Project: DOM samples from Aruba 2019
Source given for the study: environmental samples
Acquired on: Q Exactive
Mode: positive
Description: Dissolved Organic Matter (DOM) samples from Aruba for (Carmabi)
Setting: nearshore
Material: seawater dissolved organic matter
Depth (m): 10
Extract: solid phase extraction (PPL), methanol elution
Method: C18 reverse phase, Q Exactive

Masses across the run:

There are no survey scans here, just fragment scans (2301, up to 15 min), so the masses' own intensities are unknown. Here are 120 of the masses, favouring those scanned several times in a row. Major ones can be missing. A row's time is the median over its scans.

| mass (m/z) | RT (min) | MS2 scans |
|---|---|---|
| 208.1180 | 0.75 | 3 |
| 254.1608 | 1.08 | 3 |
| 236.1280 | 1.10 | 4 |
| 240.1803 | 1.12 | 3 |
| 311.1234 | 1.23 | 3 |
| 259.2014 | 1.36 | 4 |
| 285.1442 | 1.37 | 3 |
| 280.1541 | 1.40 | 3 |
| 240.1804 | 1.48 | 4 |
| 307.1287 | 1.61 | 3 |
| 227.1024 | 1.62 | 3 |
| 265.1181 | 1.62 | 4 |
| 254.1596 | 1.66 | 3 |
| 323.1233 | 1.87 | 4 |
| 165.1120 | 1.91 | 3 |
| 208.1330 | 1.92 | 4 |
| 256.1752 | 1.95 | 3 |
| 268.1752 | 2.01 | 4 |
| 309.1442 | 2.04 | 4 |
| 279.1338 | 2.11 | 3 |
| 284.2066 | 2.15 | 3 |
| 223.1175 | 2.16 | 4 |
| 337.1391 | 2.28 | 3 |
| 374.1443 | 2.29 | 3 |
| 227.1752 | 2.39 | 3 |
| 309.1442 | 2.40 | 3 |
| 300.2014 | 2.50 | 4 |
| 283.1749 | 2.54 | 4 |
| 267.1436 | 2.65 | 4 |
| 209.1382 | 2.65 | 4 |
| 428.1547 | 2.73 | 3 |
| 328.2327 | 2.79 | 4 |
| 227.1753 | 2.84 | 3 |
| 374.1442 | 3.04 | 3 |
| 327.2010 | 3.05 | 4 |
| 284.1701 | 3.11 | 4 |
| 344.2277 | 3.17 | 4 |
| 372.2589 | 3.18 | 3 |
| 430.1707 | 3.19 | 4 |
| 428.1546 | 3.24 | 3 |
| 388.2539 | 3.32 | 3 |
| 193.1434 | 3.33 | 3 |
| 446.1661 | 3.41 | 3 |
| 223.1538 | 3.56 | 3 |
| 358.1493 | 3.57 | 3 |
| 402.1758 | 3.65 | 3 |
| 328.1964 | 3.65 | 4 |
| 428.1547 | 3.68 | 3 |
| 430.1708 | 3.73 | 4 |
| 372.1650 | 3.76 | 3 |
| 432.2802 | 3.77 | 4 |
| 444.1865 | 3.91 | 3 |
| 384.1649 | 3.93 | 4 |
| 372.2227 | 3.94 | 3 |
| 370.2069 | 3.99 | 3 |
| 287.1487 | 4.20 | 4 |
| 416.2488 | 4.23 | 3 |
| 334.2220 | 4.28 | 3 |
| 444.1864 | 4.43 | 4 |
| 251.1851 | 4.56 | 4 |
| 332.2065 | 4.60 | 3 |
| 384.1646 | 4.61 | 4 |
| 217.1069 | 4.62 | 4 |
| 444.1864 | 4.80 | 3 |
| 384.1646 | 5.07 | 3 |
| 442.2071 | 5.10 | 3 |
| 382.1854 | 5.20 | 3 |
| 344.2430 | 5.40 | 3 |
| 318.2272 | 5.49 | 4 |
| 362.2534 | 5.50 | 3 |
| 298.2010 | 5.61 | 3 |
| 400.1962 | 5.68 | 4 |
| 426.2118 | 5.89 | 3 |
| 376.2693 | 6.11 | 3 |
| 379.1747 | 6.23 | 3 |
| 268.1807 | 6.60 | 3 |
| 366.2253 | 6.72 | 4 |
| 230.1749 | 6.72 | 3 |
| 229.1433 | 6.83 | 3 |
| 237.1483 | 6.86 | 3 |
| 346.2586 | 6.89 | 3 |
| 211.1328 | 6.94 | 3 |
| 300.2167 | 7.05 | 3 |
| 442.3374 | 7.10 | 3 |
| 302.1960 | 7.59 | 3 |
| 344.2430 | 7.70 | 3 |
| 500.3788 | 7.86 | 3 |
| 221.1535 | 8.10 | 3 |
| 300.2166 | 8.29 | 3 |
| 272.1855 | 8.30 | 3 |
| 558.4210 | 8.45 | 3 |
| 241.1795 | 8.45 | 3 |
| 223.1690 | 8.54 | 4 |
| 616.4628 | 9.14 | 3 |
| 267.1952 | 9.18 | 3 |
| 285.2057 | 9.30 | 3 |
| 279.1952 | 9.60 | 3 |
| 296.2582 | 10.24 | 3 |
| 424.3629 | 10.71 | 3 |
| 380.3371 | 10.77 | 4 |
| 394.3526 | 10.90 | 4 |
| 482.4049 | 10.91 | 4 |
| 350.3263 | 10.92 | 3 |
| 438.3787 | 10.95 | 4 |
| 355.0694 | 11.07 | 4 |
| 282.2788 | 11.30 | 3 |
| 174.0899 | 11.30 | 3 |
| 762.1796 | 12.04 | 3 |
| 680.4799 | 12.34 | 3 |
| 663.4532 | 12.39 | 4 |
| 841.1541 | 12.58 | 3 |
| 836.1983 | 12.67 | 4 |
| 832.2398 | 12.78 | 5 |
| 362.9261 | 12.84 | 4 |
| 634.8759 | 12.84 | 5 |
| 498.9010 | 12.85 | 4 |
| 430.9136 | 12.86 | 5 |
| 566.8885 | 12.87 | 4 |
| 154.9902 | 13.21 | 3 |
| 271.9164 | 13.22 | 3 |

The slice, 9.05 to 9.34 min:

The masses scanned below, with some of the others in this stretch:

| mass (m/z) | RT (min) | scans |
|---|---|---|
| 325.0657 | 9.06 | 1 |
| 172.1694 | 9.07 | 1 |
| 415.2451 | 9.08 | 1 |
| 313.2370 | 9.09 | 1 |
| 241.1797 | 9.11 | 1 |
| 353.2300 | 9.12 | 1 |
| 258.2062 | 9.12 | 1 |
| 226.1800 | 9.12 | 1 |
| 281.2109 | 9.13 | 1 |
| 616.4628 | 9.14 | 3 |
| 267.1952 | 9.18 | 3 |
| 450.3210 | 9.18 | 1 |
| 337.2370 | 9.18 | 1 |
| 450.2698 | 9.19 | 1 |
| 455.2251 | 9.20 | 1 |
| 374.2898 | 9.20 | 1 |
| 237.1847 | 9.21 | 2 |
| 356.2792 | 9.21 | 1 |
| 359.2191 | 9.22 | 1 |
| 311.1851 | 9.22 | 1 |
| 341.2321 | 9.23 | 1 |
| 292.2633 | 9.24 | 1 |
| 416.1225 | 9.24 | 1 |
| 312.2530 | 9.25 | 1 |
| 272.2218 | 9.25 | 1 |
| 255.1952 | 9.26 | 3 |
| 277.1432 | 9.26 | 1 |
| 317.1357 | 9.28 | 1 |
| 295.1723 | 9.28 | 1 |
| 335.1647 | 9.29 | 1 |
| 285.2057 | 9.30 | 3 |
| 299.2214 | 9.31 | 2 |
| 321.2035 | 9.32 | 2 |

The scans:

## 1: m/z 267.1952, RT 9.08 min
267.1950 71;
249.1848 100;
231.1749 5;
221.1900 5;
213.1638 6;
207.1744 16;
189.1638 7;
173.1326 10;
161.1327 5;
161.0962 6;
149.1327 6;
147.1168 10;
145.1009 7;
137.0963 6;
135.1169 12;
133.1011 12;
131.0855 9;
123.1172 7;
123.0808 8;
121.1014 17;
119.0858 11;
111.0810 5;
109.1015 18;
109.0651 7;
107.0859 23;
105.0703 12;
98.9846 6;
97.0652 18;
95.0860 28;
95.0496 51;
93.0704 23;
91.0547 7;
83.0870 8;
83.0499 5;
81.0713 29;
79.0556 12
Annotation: Composition C16H27O3+; not identified further. Estimated probability 1.00.
Peaks:
- 267.1950 = precursor
- 249.1848 = C16H25O2+ (H2O lost)
- 231.1749 = C16H23O+ (2 H2O lost)
- 221.1900 = C15H25O+ (CH2O2 lost)
- 213.1638 = C16H21+ (3 H2O lost)
- 207.1744 = C14H23O+ (C2H4O2 lost)
- 189.1638 = C14H21+ (C2H6O3 lost)
- 173.1326 = C13H17+
- 161.1327 = C12H17+
- 149.1327 = C11H17+
- 147.1168 = C11H15+
- 145.1009 = C11H13+
- 137.0963 = C9H13O+
- 135.1169 = C10H15+
- 133.1011 = C10H13+
- 131.0855 = C10H11+
- 123.1172 = C9H15+
- 123.0808 = C8H11O+
- 121.1014 = C9H13+
- 119.0858 = C9H11+
- 111.0810 = C7H11O+
- 109.1015 = C8H13+
- 109.0651 = C7H9O+
- 107.0859 = C8H11+
- 105.0703 = C8H9+
- 97.0652 = C6H9O+
- 95.0860 = C7H11+
- 95.0496 = C6H7O+
- 93.0704 = C7H9+
- 91.0547 = C7H7+
- 83.0499 = C5H7O+

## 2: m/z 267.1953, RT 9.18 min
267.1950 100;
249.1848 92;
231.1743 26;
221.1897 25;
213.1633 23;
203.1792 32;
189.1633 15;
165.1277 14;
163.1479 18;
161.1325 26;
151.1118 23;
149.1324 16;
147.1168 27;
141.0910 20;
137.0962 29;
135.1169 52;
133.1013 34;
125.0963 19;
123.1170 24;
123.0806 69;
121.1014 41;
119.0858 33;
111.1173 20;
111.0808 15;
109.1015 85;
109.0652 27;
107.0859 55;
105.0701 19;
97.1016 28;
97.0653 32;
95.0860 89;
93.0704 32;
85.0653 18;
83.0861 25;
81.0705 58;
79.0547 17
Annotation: Composition C16H27O3+; not identified further. Estimated probability 0.97.
Peaks:
- 267.1950 = precursor
- 249.1848 = C16H25O2+ (H2O lost)
- 231.1743 = C16H23O+ (2 H2O lost)
- 221.1897 = C15H25O+ (CH2O2 lost)
- 213.1633 = C16H21+ (3 H2O lost)
- 203.1792 = C15H23+ (CH2O2 + H2O lost)
- 189.1633 = C14H21+ (C2H6O3 lost)
- 165.1277 = C11H17O+
- 163.1479 = C12H19+
- 161.1325 = C12H17+
- 151.1118 = C10H15O+
- 149.1324 = C11H17+
- 147.1168 = C11H15+
- 141.0910 = C8H13O2+
- 137.0962 = C9H13O+
- 135.1169 = C10H15+
- 133.1013 = C10H13+
- 125.0963 = C8H13O+
- 123.1170 = C9H15+
- 123.0806 = C8H11O+
- 121.1014 = C9H13+
- 119.0858 = C9H11+
- 111.1173 = C8H15+
- 111.0808 = C7H11O+
- 109.1015 = C8H13+
- 109.0652 = C7H9O+
- 107.0859 = C8H11+
- 105.0701 = C8H9+
- 97.1016 = C7H13+
- 97.0653 = C6H9O+
- 95.0860 = C7H11+
- 93.0704 = C7H9+
- 85.0653 = C5H9O+
- 83.0861 = C6H11+
- 81.0705 = C6H9+
- 79.0547 = C6H7+

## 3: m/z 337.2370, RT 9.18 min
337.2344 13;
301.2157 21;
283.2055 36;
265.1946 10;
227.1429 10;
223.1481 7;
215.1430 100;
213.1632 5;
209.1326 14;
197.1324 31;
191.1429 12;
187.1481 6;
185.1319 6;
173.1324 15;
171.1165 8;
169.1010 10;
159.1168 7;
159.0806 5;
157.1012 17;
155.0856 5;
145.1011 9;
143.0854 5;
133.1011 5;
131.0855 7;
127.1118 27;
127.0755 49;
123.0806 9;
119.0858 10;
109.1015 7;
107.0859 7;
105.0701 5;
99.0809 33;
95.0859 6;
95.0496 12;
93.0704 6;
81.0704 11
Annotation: Composition C20H33O4+; not identified further. Estimated probability 1.00.
Peaks:
- 337.2344 = precursor
- 301.2157 = C20H29O2+ (2 H2O lost)
- 283.2055 = C20H27O+ (3 H2O lost)
- 265.1946 = C20H25+
- 223.1481 = C17H19+
- 191.1429 = C13H19O+
- 187.1481 = C14H19+
- 185.1319 = C14H17+
- 173.1324 = C13H17+
- 171.1165 = C13H15+
- 169.1010 = C13H13+
- 159.1168 = C12H15+
- 159.0806 = C11H11O+
- 157.1012 = C12H13+
- 155.0856 = C12H11+
- 145.1011 = C11H13+
- 143.0854 = C11H11+
- 133.1011 = C10H13+
- 131.0855 = C10H11+
- 127.1118 = C8H15O+
- 127.0755 = C7H11O2+
- 123.0806 = C8H11O+
- 119.0858 = C9H11+
- 109.1015 = C8H13+
- 107.0859 = C8H11+
- 105.0701 = C8H9+
- 99.0809 = C6H11O+
- 95.0859 = C7H11+
- 95.0496 = C6H7O+
- 93.0704 = C7H9+
- 81.0704 = C6H9+

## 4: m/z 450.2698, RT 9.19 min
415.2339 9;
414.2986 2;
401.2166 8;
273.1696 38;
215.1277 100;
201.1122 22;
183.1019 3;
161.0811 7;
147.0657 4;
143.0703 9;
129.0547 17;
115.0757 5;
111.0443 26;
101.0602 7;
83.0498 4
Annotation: Likely formula C21H36O9 ([M+NH4]+, ion C21H40NO9+). Estimated probability 0.99.
Peaks:
- 415.2339 = C21H35O8+ (H2O + NH3 lost)
- 401.2166 = C20H33O8+
- 273.1696 = C14H25O5+
- 215.1277 = C11H19O4+
- 201.1122 = C10H17O4+
- 161.0811 = C7H13O4+
- 143.0703 = C7H11O3+
- 129.0547 = C6H9O3+
- 115.0757 = C6H11O2+
- 111.0443 = C6H7O2+
- 101.0602 = C5H9O2+
- 83.0498 = C5H7O+

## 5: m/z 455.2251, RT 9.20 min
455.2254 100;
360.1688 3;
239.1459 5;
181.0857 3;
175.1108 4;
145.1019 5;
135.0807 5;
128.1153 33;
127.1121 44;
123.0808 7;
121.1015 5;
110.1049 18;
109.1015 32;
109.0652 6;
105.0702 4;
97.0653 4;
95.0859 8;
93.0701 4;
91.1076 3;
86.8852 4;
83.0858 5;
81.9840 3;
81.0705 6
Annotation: Comes out with scan 4, and together they fit one molecule, C21H36O9, as [M+NH4]+ there and [M+Na]+ here. That would make the ion C21H36NaO9+.
Peaks:
- 455.2254 = precursor
- 181.0857 = C10H13O3+
- 145.1019 = C11H13+
- 135.0807 = C9H11O+
- 127.1121 = C8H15O+
- 123.0808 = C8H11O+
- 121.1015 = C9H13+
- 109.1015 = C8H13+
- 109.0652 = C7H9O+
- 105.0702 = C8H9+
- 97.0653 = C6H9O+
- 95.0859 = C7H11+
- 93.0701 = C7H9+
- 83.0858 = C6H11+
- 81.0705 = C6H9+

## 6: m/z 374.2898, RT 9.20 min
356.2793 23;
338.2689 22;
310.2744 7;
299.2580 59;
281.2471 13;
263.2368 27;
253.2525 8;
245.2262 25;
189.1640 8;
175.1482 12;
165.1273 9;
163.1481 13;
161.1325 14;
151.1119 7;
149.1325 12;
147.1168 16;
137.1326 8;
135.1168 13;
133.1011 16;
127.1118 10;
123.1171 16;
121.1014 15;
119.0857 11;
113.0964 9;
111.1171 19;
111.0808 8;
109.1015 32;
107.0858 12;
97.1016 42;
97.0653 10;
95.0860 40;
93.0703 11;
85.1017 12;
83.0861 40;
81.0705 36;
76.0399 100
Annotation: Likely formula C20H39NO5 ([M+H]+, ion C20H40NO5+). Estimated probability 0.77.
Peaks:
- 356.2793 = C20H38NO4+ (H2O lost)
- 338.2689 = C20H36NO3+ (2 H2O lost)
- 310.2744 = C19H36NO2+ (CH2O2 + H2O lost)
- 299.2580 = C18H35O3+ (C2H5NO2 lost)
- 281.2471 = C18H33O2+ (C2H7NO3 lost)
- 263.2368 = C18H31O+
- 253.2525 = C17H33O+
- 245.2262 = C18H29+
- 189.1640 = C14H21+
- 175.1482 = C13H19+
- 165.1273 = C11H17O+
- 163.1481 = C12H19+
- 161.1325 = C12H17+
- 151.1119 = C10H15O+
- 149.1325 = C11H17+
- 147.1168 = C11H15+
- 137.1326 = C10H17+
- 135.1168 = C10H15+
- 133.1011 = C10H13+
- 127.1118 = C8H15O+
- 123.1171 = C9H15+
- 121.1014 = C9H13+
- 119.0857 = C9H11+
- 113.0964 = C7H13O+
- 111.1171 = C8H15+
- 111.0808 = C7H11O+
- 109.1015 = C8H13+
- 107.0858 = C8H11+
- 97.1016 = C7H13+
- 97.0653 = C6H9O+
- 95.0860 = C7H11+
- 93.0703 = C7H9+
- 85.1017 = C6H13+
- 83.0861 = C6H11+
- 81.0705 = C6H9+
- 76.0399 = C2H6NO2+

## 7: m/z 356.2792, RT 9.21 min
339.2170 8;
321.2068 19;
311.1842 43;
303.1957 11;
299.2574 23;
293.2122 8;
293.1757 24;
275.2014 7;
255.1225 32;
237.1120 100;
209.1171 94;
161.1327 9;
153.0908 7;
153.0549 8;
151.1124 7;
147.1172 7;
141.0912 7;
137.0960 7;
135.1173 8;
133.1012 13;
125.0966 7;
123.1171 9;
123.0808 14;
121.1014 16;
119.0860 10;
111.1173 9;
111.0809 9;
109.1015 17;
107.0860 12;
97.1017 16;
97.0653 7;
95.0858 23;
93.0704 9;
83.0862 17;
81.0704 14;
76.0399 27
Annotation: Comes out with scan 6, and the two masses fit one molecule, C20H39NO5, as [M+H]+ there and [M+H-H2O]+ here. So this ion is probably C20H38NO4+.

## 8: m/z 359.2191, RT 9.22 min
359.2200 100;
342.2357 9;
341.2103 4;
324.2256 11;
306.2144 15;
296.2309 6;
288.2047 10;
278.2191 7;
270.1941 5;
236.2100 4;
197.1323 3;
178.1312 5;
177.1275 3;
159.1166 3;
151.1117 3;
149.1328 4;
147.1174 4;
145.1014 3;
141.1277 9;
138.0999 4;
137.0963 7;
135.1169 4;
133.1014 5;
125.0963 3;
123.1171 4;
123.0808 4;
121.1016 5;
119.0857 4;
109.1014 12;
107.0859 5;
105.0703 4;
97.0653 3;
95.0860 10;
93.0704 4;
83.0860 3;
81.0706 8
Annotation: Best ion formula, uncertain: C20H32NaO4+. This scan alone may not settle the call. Estimated probability 0.85.
Peaks:
- 359.2200 = precursor
- 341.2103 = C20H30NaO3+ (H2O lost)
- 197.1323 = C15H17+
- 177.1275 = C12H17O+
- 159.1166 = C12H15+
- 151.1117 = C10H15O+
- 149.1328 = C11H17+
- 147.1174 = C11H15+
- 145.1014 = C11H13+
- 141.1277 = C9H17O+
- 137.0963 = C9H13O+
- 135.1169 = C10H15+
- 133.1014 = C10H13+
- 125.0963 = C8H13O+
- 123.1171 = C9H15+
- 123.0808 = C8H11O+
- 121.1016 = C9H13+
- 119.0857 = C9H11+
- 109.1014 = C8H13+
- 107.0859 = C8H11+
- 105.0703 = C8H9+
- 97.0653 = C6H9O+
- 95.0860 = C7H11+
- 93.0704 = C7H9+
- 83.0860 = C6H11+
- 81.0706 = C6H9+

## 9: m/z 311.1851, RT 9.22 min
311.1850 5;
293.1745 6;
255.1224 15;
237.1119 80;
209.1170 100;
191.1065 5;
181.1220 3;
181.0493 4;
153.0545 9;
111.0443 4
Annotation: Best ion formula, uncertain: C17H27O5+. May be an in-source fragment. Estimated probability 0.83.
Peaks:
- 311.1850 = precursor
- 293.1745 = C17H25O4+ (H2O lost)
- 255.1224 = C13H19O5+ (C4H8 lost)
- 237.1119 = C13H17O4+ (C4H10O lost)
- 209.1170 = C12H17O3+
- 191.1065 = C12H15O2+
- 181.0493 = C9H9O4+
- 153.0545 = C8H9O3+
- 111.0443 = C6H7O2+

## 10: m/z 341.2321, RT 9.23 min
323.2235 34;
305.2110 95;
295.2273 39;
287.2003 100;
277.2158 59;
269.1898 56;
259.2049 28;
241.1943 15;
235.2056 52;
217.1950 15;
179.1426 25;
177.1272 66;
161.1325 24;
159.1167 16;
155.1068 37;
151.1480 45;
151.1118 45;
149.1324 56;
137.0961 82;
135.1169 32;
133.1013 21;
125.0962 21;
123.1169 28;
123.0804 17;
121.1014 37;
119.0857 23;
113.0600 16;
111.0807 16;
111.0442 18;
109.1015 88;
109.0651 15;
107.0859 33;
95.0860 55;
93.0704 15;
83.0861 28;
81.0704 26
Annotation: Composition C19H33O5+; not identified further. Estimated probability 0.99.
Peaks:
- 305.2110 = C19H29O3+ (2 H2O lost)
- 295.2273 = C18H31O3+ (CH2O2 lost)
- 287.2003 = C19H27O2+ (3 H2O lost)
- 277.2158 = C18H29O2+ (CH2O2 + H2O lost)
- 269.1898 = C19H25O+
- 235.2056 = C16H27O+
- 217.1950 = C16H25+
- 179.1426 = C12H19O+
- 177.1272 = C12H17O+
- 161.1325 = C12H17+
- 159.1167 = C12H15+
- 155.1068 = C9H15O2+
- 151.1480 = C11H19+
- 151.1118 = C10H15O+
- 149.1324 = C11H17+
- 137.0961 = C9H13O+
- 135.1169 = C10H15+
- 133.1013 = C10H13+
- 125.0962 = C8H13O+
- 123.1169 = C9H15+
- 123.0804 = C8H11O+
- 121.1014 = C9H13+
- 119.0857 = C9H11+
- 113.0600 = C6H9O2+
- 111.0807 = C7H11O+
- 111.0442 = C6H7O2+
- 109.1015 = C8H13+
- 109.0651 = C7H9O+
- 107.0859 = C8H11+
- 95.0860 = C7H11+
- 93.0704 = C7H9+
- 83.0861 = C6H11+
- 81.0704 = C6H9+

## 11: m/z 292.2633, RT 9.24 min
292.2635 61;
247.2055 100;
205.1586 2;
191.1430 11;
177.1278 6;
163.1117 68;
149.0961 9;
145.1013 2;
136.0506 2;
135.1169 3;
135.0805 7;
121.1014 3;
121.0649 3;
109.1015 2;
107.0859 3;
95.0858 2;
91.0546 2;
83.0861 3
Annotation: Composition C19H34NO+; not identified further. Estimated probability 1.00. Likely class: Benzene and substituted derivatives.
Peaks:
- 292.2635 = precursor
- 247.2055 = C17H27O+ (C2H7N lost)
- 191.1430 = C13H19O+
- 177.1278 = C12H17O+
- 163.1117 = C11H15O+
- 149.0961 = C10H13O+
- 135.0805 = C9H11O+

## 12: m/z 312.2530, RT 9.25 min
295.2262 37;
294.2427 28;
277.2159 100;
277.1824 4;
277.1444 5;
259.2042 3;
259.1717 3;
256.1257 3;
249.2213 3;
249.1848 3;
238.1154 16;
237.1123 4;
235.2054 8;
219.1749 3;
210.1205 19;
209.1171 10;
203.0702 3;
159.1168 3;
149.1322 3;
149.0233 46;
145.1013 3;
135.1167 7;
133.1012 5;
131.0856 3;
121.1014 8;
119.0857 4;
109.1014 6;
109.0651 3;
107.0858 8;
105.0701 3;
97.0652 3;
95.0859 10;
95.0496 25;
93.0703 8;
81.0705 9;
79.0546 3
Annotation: Composition C18H34NO3+; not identified further. Estimated probability 1.00.
Peaks:
- 294.2427 = C18H32NO2+ (H2O lost)
- 277.2159 = C18H29O2+ (H2O + NH3 lost)
- 235.2054 = C16H27O+ (C2H7NO2 lost)
- 135.1167 = C10H15+
- 133.1012 = C10H13+
- 121.1014 = C9H13+
- 109.1014 = C8H13+
- 107.0858 = C8H11+
- 95.0859 = C7H11+
- 95.0496 = C6H7O+
- 93.0703 = C7H9+
- 81.0705 = C6H9+

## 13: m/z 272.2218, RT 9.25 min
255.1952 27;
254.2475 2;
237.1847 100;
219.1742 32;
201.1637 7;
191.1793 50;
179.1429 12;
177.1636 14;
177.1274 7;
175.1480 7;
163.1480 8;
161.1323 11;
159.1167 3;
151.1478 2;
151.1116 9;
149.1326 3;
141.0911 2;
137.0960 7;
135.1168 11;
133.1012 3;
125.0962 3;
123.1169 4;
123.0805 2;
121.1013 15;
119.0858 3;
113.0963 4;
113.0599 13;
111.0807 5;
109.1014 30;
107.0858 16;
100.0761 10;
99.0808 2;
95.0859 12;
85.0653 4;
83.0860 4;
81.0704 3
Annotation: Composition C15H30NO3+; not identified further. Estimated probability 1.00.
Peaks:
- 255.1952 = C15H27O3+ (NH3 lost)
- 237.1847 = C15H25O2+ (H2O + NH3 lost)
- 219.1742 = C15H23O+ (2 H2O + NH3 lost)
- 201.1637 = C15H21+
- 191.1793 = C14H23+
- 179.1429 = C12H19O+
- 177.1636 = C13H21+
- 177.1274 = C12H17O+
- 175.1480 = C13H19+
- 163.1480 = C12H19+
- 161.1323 = C12H17+
- 137.0960 = C9H13O+
- 135.1168 = C10H15+
- 123.1169 = C9H15+
- 121.1013 = C9H13+
- 113.0599 = C6H9O2+
- 111.0807 = C7H11O+
- 109.1014 = C8H13+
- 107.0858 = C8H11+
- 95.0859 = C7H11+
- 85.0653 = C5H9O+
- 83.0860 = C6H11+

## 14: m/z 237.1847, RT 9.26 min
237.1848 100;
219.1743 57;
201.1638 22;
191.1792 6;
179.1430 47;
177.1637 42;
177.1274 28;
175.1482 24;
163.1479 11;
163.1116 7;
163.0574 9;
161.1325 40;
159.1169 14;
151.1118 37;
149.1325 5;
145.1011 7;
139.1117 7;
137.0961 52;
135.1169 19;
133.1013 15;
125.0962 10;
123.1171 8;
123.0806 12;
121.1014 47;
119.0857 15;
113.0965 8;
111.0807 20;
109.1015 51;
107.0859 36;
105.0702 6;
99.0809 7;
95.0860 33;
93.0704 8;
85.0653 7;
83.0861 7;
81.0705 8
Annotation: Composition C15H25O2+; not identified further. Estimated probability 1.00. Likely class: Prenol lipids.
Peaks:
- 237.1848 = precursor
- 219.1743 = C15H23O+ (H2O lost)
- 201.1638 = C15H21+ (2 H2O lost)
- 191.1792 = C14H23+ (CH2O2 lost)
- 179.1430 = C12H19O+ (C3H6O lost)
- 177.1637 = C13H21+ (C2H4O2 lost)
- 177.1274 = C12H17O+ (C3H8O lost)
- 175.1482 = C13H19+ (C2H6O2 lost)
- 163.1479 = C12H19+ (C3H6O2 lost)
- 163.1116 = C11H15O+ (C4H10O lost)
- 161.1325 = C12H17+ (C3H8O2 lost)
- 159.1169 = C12H15+
- 151.1118 = C10H15O+ (C5H10O lost)
- 149.1325 = C11H17+ (C4H8O2 lost)
- 139.1117 = C9H15O+ (C6H10O lost)
- 137.0961 = C9H13O+
- 135.1169 = C10H15+
- 133.1013 = C10H13+
- 125.0962 = C8H13O+
- 123.1171 = C9H15+
- 123.0806 = C8H11O+
- 121.1014 = C9H13+
- 119.0857 = C9H11+
- 113.0965 = C7H13O+
- 111.0807 = C7H11O+
- 109.1015 = C8H13+
- 107.0859 = C8H11+
- 105.0702 = C8H9+
- 99.0809 = C6H11O+
- 95.0860 = C7H11+
- 93.0704 = C7H9+
- 85.0653 = C5H9O+
- 83.0861 = C6H11+
- 81.0705 = C6H9+

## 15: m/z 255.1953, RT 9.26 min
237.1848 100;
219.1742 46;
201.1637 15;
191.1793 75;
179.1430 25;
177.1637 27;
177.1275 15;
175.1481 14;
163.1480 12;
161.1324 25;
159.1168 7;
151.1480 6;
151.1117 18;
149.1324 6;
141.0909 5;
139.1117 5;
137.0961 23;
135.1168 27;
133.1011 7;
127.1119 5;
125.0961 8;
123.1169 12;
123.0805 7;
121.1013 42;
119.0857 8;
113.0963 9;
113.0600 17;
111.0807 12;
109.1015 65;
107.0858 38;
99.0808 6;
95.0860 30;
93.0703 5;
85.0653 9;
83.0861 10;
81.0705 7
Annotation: Composition C15H27O3+; not identified further. Estimated probability 1.00.
Peaks:
- 237.1848 = C15H25O2+ (H2O lost)
- 219.1742 = C15H23O+ (2 H2O lost)
- 201.1637 = C15H21+ (3 H2O lost)
- 191.1793 = C14H23+ (CH2O2 + H2O lost)
- 179.1430 = C12H19O+ (C3H8O2 lost)
- 177.1637 = C13H21+ (C2H6O3 lost)
- 177.1275 = C12H17O+
- 175.1481 = C13H19+
- 163.1480 = C12H19+ (C3H8O3 lost)
- 161.1324 = C12H17+
- 159.1168 = C12H15+
- 151.1480 = C11H19+
- 151.1117 = C10H15O+
- 149.1324 = C11H17+
- 141.0909 = C8H13O2+
- 139.1117 = C9H15O+
- 137.0961 = C9H13O+
- 135.1168 = C10H15+
- 133.1011 = C10H13+
- 127.1119 = C8H15O+
- 125.0961 = C8H13O+
- 123.1169 = C9H15+
- 123.0805 = C8H11O+
- 121.1013 = C9H13+
- 119.0857 = C9H11+
- 113.0963 = C7H13O+
- 113.0600 = C6H9O2+
- 111.0807 = C7H11O+
- 109.1015 = C8H13+
- 107.0858 = C8H11+
- 99.0808 = C6H11O+
- 95.0860 = C7H11+
- 93.0703 = C7H9+
- 85.0653 = C5H9O+
- 83.0861 = C6H11+
- 81.0705 = C6H9+

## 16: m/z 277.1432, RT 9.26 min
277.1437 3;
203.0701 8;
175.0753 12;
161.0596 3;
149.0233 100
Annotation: Likely formula C16H20O4 ([M+H]+, ion C16H21O4+). Estimated probability 0.70.
Peaks:
- 277.1437 = precursor
- 203.0701 = C12H11O3+ (C4H10O lost)
- 175.0753 = C11H11O2+
- 149.0233 = C8H5O3+

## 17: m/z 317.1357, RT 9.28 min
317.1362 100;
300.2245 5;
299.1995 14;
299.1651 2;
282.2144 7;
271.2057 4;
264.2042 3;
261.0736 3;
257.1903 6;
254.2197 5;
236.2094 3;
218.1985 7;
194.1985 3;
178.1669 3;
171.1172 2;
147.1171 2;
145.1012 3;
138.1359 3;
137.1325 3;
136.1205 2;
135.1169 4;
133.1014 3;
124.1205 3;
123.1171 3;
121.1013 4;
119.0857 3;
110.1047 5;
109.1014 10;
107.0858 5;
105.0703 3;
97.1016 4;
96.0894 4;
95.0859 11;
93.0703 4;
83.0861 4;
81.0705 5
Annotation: Likely formula C16H22O5 ([M+Na]+, ion C16H22NaO5+). This scan alone may not settle the call. Estimated probability 0.87.
Peaks:
- 317.1362 = precursor
- 261.0736 = C12H14NaO5+ (C4H8 lost)
- 171.1172 = C13H15+
- 147.1171 = C11H15+
- 145.1012 = C11H13+
- 137.1325 = C10H17+
- 135.1169 = C10H15+
- 133.1014 = C10H13+
- 123.1171 = C9H15+
- 121.1013 = C9H13+
- 119.0857 = C9H11+
- 109.1014 = C8H13+
- 107.0858 = C8H11+
- 105.0703 = C8H9+
- 97.1016 = C7H13+
- 95.0859 = C7H11+
- 93.0703 = C7H9+
- 83.0861 = C6H11+
- 81.0705 = C6H9+

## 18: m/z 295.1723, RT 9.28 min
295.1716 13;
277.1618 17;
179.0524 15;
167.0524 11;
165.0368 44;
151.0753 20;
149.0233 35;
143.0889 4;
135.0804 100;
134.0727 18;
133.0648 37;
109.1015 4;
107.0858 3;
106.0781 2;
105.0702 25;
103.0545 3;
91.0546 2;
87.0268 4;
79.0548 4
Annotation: Best ion formula, uncertain: C17H27O2S+. Estimated probability 0.79.
Peaks:
- 295.1716 = precursor
- 277.1618 = C17H25OS+ (H2O lost)
- 179.0524 = C10H11OS+
- 167.0524 = C9H11OS+
- 165.0368 = C9H9OS+
- 151.0753 = C9H11O2+
- 135.0804 = C9H11O+
- 134.0727 = C9H10O+•
- 133.0648 = C9H9O+
- 109.1015 = C8H13+
- 105.0702 = C8H9+

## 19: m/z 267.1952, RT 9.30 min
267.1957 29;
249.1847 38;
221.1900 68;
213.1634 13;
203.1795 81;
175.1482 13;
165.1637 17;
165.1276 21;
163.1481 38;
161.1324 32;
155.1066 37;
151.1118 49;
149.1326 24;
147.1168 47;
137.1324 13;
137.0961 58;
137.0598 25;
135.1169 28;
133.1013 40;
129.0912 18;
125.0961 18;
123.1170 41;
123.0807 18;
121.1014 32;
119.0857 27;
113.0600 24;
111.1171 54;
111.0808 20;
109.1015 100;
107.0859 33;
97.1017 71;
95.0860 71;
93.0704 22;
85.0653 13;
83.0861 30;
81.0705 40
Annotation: Composition C16H27O3+; not identified further. Estimated probability 0.97.
Peaks:
- 267.1957 = precursor
- 249.1847 = C16H25O2+ (H2O lost)
- 221.1900 = C15H25O+ (CH2O2 lost)
- 213.1634 = C16H21+ (3 H2O lost)
- 203.1795 = C15H23+ (CH2O2 + H2O lost)
- 175.1482 = C13H19+ (C3H8O3 lost)
- 165.1637 = C12H21+
- 165.1276 = C11H17O+
- 163.1481 = C12H19+
- 161.1324 = C12H17+
- 155.1066 = C9H15O2+
- 151.1118 = C10H15O+
- 149.1326 = C11H17+
- 147.1168 = C11H15+
- 137.1324 = C10H17+
- 137.0961 = C9H13O+
- 137.0598 = C8H9O2+
- 135.1169 = C10H15+
- 133.1013 = C10H13+
- 129.0912 = C7H13O2+
- 125.0961 = C8H13O+
- 123.1170 = C9H15+
- 123.0807 = C8H11O+
- 121.1014 = C9H13+
- 119.0857 = C9H11+
- 113.0600 = C6H9O2+
- 111.1171 = C8H15+
- 111.0808 = C7H11O+
- 109.1015 = C8H13+
- 107.0859 = C8H11+
- 97.1017 = C7H13+
- 95.0860 = C7H11+
- 93.0704 = C7H9+
- 85.0653 = C5H9O+
- 83.0861 = C6H11+
- 81.0705 = C6H9+

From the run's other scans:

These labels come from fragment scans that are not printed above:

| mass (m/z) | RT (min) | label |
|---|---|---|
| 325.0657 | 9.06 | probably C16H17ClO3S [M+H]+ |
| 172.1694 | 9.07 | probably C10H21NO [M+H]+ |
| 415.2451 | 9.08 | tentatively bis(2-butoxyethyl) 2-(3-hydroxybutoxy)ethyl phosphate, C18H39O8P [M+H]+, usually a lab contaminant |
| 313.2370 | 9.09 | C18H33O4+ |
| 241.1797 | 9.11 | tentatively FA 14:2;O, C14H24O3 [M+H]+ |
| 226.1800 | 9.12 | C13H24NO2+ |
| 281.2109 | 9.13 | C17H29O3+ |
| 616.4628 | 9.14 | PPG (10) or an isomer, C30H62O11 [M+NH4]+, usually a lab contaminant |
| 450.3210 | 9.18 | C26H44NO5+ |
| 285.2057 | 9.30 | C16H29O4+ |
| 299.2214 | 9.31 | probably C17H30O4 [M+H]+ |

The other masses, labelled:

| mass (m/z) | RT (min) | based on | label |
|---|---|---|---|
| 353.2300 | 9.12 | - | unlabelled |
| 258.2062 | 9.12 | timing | probably [M+NH4]+ of the molecule that gives 241.1797 (tentatively FA 14:2;O) |
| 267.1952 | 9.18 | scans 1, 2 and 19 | C16H27O3+ |
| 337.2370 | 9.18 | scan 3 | C20H33O4+ |
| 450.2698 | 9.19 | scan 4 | probably C21H36O9 [M+NH4]+ |
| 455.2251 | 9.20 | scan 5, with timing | probably [M+Na]+ of the molecule that gives 450.2698 (C21H36O9) |
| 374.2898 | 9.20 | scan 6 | probably C20H39NO5 [M+H]+ |
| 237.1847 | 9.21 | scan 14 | C15H25O2+ |
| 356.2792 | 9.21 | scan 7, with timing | probably [M+H-H2O]+ of the molecule that gives 374.2898 (C20H39NO5) |
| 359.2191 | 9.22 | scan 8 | tentatively C20H32NaO4+ |
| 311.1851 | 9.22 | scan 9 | tentatively C17H27O5+ |
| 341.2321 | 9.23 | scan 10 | C19H33O5+ |
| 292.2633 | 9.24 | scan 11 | C19H34NO+ |
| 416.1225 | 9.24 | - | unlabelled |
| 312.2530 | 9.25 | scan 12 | C18H34NO3+ |
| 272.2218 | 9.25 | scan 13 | C15H30NO3+ |
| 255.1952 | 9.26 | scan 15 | C15H27O3+ |
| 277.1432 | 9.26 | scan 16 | probably C16H20O4 [M+H]+ |
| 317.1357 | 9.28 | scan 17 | probably C16H22O5 [M+Na]+ |
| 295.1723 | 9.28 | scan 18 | tentatively C17H27O2S+ |
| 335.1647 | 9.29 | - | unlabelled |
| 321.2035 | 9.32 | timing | probably [M+Na]+ of the molecule that gives 299.2214 (C17H30O4) |

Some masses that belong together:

- At 9.11 min, 2 masses probably come from one molecule, tentatively FA 14:2;O (C14H24O3): 241.1797 [M+H]+ and 258.2062 [M+NH4]+.
- At 9.19 min, 2 masses probably come from one molecule, C21H36O9: 450.2698 [M+NH4]+ and 455.2251 [M+Na]+.
- At 9.20 min, 2 masses probably come from one molecule, C20H39NO5: 374.2898 [M+H]+ and 356.2792 [M+H-H2O]+.
- At 9.31 min, 2 masses probably come from one molecule, C17H30O4: 299.2214 [M+H]+ and 321.2035 [M+Na]+.